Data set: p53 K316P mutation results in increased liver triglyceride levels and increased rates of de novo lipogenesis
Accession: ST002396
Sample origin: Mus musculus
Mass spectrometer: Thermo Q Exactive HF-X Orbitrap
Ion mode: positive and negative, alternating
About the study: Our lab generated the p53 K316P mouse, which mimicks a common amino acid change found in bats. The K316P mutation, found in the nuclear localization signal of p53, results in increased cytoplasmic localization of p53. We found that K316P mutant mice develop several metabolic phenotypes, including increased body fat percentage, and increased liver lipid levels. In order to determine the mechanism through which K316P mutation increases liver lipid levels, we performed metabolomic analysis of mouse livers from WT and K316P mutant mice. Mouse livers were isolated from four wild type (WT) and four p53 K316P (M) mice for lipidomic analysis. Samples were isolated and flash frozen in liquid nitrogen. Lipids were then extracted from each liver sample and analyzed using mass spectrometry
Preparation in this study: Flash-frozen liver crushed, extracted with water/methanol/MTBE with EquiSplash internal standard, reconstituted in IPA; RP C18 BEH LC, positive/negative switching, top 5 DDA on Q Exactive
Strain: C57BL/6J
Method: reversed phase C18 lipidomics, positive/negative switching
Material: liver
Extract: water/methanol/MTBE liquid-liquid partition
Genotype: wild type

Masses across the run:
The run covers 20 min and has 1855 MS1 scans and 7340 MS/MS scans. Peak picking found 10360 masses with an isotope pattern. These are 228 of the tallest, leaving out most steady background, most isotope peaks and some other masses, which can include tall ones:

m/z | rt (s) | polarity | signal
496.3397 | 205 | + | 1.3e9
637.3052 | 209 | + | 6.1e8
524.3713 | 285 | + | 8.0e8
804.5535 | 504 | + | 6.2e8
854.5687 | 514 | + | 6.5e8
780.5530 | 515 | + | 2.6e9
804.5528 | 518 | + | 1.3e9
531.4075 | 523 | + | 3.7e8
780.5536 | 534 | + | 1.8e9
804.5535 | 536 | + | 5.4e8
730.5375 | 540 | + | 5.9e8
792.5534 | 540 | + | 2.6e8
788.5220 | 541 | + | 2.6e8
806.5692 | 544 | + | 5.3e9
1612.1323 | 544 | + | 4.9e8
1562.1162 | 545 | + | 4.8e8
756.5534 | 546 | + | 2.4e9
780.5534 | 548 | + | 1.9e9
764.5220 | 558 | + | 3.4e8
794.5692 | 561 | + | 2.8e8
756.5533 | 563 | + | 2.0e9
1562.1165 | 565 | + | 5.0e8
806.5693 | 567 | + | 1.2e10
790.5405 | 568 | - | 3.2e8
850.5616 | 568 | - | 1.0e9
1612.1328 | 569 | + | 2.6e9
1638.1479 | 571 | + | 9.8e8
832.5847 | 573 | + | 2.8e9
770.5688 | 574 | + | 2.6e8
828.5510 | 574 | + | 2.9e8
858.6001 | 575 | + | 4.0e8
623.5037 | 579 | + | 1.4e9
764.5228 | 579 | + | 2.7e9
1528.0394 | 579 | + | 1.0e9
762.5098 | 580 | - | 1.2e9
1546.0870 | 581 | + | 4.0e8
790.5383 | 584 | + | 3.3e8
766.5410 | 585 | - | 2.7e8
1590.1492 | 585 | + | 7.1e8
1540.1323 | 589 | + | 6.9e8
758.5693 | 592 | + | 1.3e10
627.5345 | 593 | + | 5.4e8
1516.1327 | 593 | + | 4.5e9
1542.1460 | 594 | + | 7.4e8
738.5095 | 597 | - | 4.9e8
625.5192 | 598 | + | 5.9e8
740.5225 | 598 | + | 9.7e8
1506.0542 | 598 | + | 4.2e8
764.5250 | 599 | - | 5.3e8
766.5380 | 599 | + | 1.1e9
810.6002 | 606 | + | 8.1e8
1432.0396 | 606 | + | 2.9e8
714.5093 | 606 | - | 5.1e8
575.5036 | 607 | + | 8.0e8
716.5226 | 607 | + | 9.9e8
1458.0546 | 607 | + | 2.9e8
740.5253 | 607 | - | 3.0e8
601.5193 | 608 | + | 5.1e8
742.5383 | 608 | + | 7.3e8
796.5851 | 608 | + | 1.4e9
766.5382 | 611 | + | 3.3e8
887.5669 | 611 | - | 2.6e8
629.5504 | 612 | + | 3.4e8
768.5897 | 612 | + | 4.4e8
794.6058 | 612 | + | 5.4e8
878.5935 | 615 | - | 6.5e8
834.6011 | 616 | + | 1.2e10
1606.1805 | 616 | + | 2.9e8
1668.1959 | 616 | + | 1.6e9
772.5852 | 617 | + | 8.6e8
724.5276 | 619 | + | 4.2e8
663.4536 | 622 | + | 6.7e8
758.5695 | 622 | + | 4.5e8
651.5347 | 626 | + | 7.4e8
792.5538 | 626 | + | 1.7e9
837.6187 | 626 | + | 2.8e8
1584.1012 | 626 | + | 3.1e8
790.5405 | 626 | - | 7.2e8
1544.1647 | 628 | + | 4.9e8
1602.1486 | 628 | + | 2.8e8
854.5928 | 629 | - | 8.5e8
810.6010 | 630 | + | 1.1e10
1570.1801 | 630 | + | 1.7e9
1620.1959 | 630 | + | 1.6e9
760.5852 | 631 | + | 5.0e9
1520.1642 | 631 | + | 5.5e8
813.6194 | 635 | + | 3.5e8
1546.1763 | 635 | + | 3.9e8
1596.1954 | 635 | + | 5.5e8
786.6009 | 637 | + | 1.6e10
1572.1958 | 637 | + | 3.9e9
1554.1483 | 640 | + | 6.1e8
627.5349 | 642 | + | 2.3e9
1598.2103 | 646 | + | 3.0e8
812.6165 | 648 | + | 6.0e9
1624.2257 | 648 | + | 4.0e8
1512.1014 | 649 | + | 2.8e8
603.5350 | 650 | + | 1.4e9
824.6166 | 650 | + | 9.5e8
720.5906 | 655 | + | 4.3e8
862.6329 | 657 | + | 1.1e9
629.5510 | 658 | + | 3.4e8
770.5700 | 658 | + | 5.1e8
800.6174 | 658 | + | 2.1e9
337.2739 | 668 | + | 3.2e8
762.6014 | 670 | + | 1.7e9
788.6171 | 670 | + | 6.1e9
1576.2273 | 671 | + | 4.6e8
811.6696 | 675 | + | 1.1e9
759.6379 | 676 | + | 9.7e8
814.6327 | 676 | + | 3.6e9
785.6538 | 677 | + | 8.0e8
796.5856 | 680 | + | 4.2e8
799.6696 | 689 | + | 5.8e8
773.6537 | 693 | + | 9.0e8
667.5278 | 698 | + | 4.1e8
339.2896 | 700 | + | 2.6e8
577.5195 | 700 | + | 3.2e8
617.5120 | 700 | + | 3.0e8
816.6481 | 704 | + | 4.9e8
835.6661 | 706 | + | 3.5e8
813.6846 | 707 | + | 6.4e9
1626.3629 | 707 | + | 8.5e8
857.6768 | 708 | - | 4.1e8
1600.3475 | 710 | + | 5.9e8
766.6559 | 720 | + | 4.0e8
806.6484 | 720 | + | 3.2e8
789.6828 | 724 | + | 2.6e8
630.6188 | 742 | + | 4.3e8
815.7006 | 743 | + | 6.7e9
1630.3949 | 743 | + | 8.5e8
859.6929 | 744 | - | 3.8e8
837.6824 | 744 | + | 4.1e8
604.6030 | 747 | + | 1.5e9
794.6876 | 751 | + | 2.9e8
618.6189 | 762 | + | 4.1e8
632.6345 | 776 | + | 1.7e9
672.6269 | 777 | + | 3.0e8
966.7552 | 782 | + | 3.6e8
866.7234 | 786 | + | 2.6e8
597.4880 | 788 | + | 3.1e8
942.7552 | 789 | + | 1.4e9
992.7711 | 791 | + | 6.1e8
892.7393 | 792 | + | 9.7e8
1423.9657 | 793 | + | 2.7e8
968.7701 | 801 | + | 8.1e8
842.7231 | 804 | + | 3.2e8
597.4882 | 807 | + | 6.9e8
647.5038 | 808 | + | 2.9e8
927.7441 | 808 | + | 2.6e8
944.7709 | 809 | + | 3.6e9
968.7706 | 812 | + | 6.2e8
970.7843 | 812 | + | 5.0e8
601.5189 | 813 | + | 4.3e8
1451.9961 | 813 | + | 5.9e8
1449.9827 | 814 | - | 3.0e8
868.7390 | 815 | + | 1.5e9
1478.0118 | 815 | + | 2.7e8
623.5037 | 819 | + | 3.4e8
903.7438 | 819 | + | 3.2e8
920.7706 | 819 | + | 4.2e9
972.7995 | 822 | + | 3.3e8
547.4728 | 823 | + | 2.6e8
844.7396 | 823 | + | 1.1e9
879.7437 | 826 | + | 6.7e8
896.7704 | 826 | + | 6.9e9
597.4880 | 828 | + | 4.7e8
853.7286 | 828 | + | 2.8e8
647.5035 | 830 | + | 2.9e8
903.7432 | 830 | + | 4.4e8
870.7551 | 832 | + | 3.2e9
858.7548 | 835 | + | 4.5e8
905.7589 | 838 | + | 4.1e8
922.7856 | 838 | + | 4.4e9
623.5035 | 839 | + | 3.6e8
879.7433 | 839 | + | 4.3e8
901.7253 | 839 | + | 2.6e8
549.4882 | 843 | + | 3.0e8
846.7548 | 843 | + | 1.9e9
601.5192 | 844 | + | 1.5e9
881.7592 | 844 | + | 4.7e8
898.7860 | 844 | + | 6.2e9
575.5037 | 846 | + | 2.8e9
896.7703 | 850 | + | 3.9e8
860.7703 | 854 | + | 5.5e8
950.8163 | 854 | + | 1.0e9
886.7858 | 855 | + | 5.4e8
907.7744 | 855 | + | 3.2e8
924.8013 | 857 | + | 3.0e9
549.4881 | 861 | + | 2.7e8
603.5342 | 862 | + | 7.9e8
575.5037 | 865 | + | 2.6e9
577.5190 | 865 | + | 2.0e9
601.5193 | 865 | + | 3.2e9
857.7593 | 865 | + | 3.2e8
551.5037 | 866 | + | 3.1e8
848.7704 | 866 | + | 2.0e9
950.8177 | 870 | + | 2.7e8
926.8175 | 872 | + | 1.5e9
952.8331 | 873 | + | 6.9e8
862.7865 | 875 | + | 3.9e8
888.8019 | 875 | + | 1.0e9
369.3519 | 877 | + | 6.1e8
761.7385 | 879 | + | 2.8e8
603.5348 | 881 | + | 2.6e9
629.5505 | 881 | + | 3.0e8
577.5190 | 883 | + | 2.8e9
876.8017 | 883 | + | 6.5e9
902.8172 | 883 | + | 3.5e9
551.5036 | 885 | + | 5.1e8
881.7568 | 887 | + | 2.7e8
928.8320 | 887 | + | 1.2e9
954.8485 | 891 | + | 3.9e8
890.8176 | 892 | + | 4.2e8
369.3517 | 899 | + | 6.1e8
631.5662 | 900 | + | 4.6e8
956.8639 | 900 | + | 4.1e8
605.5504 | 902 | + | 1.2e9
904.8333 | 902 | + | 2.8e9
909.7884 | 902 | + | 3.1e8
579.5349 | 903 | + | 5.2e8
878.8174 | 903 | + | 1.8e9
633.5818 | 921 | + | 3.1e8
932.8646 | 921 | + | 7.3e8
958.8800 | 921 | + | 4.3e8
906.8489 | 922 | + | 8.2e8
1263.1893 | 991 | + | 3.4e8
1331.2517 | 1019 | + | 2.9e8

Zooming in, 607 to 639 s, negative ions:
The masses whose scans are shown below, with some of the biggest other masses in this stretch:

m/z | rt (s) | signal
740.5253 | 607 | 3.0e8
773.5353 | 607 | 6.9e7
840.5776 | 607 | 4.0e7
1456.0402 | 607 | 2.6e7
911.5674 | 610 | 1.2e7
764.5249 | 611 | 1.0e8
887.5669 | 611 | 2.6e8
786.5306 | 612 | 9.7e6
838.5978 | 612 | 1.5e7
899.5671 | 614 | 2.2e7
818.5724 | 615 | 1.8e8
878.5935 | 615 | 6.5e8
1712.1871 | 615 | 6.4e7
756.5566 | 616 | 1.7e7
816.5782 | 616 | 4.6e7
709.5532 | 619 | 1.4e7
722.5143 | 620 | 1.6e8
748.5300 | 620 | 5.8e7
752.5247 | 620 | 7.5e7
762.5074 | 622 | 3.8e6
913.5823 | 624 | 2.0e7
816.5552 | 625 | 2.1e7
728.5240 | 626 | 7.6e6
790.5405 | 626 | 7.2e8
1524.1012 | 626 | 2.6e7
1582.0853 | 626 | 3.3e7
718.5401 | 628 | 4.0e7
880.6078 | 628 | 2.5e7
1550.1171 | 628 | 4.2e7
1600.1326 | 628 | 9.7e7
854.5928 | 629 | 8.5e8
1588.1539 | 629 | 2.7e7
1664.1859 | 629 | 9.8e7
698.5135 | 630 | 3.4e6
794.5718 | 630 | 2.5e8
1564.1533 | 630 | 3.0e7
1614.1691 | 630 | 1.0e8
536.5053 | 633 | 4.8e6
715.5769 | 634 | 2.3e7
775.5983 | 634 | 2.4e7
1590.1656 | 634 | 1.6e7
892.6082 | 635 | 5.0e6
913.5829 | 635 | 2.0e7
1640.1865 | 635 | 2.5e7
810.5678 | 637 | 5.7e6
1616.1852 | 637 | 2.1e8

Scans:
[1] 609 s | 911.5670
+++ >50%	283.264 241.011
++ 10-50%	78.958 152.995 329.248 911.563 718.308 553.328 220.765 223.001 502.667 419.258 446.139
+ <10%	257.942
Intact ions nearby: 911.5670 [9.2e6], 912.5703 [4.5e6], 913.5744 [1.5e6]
Level 3: PI 18:0_22:5 | C49H85O13P | [M-H]-. Chain lengths come from the fragments; sn-positions and double-bond positions are open.
Peaks: 223.001 = C6H8O7P-; 419.258 = C21H40O6P-; 446.139 = C26H22O7-•; 911.563 = C49H84O13P- (precursor)

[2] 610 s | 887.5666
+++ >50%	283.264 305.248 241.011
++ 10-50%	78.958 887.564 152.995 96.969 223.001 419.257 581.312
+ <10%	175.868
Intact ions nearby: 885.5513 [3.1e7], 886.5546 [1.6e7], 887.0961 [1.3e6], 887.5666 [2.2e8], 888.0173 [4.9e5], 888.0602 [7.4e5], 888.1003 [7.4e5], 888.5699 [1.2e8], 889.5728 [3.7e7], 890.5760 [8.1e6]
[M-H]- of PI 18:0_20:3, C47H85O13P (rule-based lipid annotation).
Peaks: 419.257 = C21H40O6P-; 581.312 = C27H50O11P-; 887.564 = C47H84O13P- (precursor)

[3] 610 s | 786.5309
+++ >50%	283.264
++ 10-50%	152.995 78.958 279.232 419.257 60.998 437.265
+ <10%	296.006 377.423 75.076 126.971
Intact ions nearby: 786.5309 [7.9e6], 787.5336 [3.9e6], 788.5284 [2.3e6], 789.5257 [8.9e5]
Composition C42H77NO10P-; not identified further. This scan alone may not settle the call.

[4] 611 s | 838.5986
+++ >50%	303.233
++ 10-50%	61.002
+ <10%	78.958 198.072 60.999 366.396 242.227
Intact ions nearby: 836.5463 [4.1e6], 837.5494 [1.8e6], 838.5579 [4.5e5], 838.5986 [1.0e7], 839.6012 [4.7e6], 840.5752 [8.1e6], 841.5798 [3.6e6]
C47H85NO9P-; most likely C46H84NO7P as [M+HCOO]-. No structure assigned. Likely class: Glycerophospholipids.
Peaks: 303.233 = C20H31O2-

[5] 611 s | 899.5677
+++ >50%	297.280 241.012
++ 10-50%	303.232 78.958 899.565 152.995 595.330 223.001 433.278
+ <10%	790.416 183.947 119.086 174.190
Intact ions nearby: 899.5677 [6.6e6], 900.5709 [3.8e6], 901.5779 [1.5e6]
PI 19:0_20:4, C48H85O13P, [M-H]-; phosphatidylinositol by its class-specific fragments. Chain lengths come from the fragments; sn-positions and double-bond positions are open.
Peaks: 223.001 = C6H8O7P-; 297.280 = C19H37O2-; 433.278 = C29H37O3-; 899.565 = C48H84O13P- (precursor)

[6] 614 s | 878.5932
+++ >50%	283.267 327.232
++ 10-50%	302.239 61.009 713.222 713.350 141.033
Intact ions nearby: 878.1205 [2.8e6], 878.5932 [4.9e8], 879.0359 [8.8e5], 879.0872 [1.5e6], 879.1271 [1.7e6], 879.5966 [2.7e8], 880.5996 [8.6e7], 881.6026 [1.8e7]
Tentative composition C49H85NO10P-.

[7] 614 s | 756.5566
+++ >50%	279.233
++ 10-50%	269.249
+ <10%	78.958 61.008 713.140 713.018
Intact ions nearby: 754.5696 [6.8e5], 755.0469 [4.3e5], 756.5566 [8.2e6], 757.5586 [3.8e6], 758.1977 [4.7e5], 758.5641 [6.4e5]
C42H79NO8P-; most likely C42H80NO8P as [M-H]-. No structure assigned. Likely class: Glycerophospholipids.
Peaks: 269.249 = C17H33O2-; 279.233 = C18H31O2-

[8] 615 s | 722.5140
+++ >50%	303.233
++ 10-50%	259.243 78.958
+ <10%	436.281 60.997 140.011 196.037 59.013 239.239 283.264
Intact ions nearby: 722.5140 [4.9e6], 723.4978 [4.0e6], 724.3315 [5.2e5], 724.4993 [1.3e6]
A weak lead: PE 36:3, C41H76NO8P, [M-H-H2O]-. This ion alone may not settle the call.
Peaks: 303.233 = C20H31O2-

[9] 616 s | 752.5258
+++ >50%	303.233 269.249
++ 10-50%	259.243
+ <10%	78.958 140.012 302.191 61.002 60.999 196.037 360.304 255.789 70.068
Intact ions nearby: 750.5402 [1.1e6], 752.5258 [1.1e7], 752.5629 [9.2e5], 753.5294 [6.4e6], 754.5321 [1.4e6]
PE 17:0_20:4, C42H76NO8P, [M-H]-; phosphatidylethanolamine by its class-specific fragments. Double-bond positions are not determined.
Peaks: 140.012 = C2H7NO4P-; 259.243 = C19H31-; 269.249 = C17H33O2-; 303.233 = C20H31O2-

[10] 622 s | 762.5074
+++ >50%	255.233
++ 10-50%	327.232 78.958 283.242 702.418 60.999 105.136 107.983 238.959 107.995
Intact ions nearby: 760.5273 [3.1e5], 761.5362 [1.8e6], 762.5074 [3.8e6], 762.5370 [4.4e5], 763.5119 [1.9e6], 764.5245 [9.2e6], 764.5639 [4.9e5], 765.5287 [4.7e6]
Composition C43H73NO8P-; not identified further. This scan alone may not settle the call.

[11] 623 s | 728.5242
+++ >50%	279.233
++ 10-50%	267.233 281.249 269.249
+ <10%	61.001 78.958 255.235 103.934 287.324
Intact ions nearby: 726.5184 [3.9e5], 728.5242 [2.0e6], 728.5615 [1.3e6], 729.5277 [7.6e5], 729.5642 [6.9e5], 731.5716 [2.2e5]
C40H75NO8P-; most likely C40H76NO8P as [M-H]-. No structure assigned. Likely class: Glycerophospholipids.
Peaks: 267.233 = C17H31O2-; 269.249 = C17H33O2-; 279.233 = C18H31O2-; 281.249 = C18H33O2-

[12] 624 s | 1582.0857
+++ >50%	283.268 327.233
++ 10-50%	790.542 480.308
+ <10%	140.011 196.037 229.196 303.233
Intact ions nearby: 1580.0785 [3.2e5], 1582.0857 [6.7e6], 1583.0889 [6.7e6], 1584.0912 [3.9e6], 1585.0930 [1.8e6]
Composition C90H155N2O16P2-; not identified further. This ion alone may not settle the call. Much of the strong signal is not assigned to this ion.

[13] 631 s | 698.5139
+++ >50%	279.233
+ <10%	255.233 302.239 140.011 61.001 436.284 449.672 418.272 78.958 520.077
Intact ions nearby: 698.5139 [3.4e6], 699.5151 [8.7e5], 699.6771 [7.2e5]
Composition C39H73NO7P-; not identified further.

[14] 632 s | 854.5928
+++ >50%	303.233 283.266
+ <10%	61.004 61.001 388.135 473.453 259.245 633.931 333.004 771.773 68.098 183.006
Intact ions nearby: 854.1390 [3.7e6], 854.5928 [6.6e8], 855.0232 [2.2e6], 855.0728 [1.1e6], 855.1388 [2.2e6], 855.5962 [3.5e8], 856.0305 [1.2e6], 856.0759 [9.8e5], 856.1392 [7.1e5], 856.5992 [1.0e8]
[M+HCOO]- of PC 38:4, C46H84NO8P.
Peaks: 259.245 = C19H31-; 283.266 = C18H35O2-; 303.233 = C20H31O2-; 333.004 = C11H10O10P-

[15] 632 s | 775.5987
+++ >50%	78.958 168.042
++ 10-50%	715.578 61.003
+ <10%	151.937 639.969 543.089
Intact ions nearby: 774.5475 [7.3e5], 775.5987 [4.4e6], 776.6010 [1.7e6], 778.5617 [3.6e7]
Lipid: SM 36:1;O2 (C41H83N2O6P, [M+HCOO]-).
Peaks: 168.042 = C8H8O4-•; 715.578 = C40H80N2O6P-

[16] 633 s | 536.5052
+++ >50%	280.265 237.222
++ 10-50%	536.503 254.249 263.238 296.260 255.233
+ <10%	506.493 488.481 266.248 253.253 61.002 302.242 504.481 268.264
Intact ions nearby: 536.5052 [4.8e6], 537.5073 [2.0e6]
[M-H]- of Cer 34:1;O2, C34H67NO3; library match, given at the level the spectrum supports. Class: ceramide.
Peaks: 254.249 = C16H32NO-; 255.233 = C16H31O2-; 263.238 = C18H31O-; 280.265 = C18H34NO-; 296.260 = C18H34NO2-; 504.481 = C33H62NO2-; 536.503 = C34H66NO3- (precursor)

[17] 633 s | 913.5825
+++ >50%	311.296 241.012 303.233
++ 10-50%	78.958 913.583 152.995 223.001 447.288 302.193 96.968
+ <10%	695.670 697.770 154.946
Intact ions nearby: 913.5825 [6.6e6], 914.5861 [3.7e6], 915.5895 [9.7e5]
The fragments point to phosphatidylinositol: PI 20:0_20:4, C49H87O13P, [M-H]-.
Peaks: 223.001 = C6H8O7P-; 303.233 = C20H31O2-; 311.296 = C20H39O2-; 447.288 = C23H44O6P-; 913.583 = C49H86O13P- (precursor)

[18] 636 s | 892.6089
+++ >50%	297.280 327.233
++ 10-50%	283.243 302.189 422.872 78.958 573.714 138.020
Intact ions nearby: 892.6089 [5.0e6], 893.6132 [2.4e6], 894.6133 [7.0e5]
Tentative composition C50H87NO10P-.
Peaks: 138.020 = C6H4NO3-; 297.280 = C19H37O2-; 327.233 = C15H36O5P-

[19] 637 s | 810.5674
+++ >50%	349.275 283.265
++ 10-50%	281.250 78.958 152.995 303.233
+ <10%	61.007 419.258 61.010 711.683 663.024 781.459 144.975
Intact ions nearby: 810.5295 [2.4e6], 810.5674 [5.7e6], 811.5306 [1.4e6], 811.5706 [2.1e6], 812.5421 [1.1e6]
Tentative composition C45H81NO9P-. This ion alone may not settle the call.
Peaks: 281.250 = C18H33O2-; 283.265 = C18H35O2-; 303.233 = C20H31O2-; 349.275 = C22H37O3-; 419.258 = C21H40O6P-

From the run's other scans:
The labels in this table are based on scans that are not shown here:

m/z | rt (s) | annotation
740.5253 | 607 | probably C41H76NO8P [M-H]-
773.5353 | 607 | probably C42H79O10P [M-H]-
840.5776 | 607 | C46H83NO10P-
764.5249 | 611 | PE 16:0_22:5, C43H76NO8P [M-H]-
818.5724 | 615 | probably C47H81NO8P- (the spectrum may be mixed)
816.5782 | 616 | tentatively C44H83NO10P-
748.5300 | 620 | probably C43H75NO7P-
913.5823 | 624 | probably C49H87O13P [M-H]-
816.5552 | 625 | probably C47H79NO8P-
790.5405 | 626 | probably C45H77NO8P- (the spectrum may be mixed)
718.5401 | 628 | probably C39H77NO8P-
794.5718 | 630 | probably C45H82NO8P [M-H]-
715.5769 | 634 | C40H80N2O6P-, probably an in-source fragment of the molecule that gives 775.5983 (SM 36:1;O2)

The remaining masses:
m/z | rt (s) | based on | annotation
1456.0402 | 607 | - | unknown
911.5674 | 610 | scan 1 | PI 18:0_22:5, C49H85O13P [M-H]-
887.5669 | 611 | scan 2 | PI 18:0_20:3, C47H85O13P [M-H]-
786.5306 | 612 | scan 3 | probably C42H77NO10P-
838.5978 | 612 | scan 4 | probably C46H84NO7P [M+HCOO]-
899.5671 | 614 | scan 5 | PI 19:0_20:4, C48H85O13P [M-H]-
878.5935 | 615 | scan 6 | tentatively C49H85NO10P-
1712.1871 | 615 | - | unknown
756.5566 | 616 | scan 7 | probably C42H80NO8P [M-H]-
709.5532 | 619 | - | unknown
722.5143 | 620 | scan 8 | tentatively PE 36:3, C41H76NO8P [M-H-H2O]-
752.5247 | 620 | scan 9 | PE 17:0_20:4, C42H76NO8P [M-H]-
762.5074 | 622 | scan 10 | probably C43H73NO8P-
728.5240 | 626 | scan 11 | probably C40H76NO8P [M-H]-
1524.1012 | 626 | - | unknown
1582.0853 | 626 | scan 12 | probably C90H155N2O16P2- (the spectrum may be mixed)
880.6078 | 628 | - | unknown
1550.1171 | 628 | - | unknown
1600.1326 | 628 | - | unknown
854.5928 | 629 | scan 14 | PC 38:4, C46H84NO8P [M+HCOO]-
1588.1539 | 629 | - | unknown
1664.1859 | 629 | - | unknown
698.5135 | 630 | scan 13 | probably C39H73NO7P-
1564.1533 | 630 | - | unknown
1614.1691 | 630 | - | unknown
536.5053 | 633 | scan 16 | putatively Cer 34:1;O2, C34H67NO3 [M-H]-
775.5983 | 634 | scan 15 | SM 36:1;O2, C41H83N2O6P [M+HCOO]-
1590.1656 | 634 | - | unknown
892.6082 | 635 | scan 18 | tentatively C50H87NO10P-
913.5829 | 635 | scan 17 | PI 20:0_20:4, C49H87O13P [M-H]-
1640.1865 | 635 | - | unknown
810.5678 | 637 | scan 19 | tentatively C45H81NO9P-
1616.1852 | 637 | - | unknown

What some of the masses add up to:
- At 634 s, 2 masses probably come from one molecule, SM 36:1;O2 (C41H83N2O6P): 775.5983 [M+HCOO]- and 715.5769 fragment.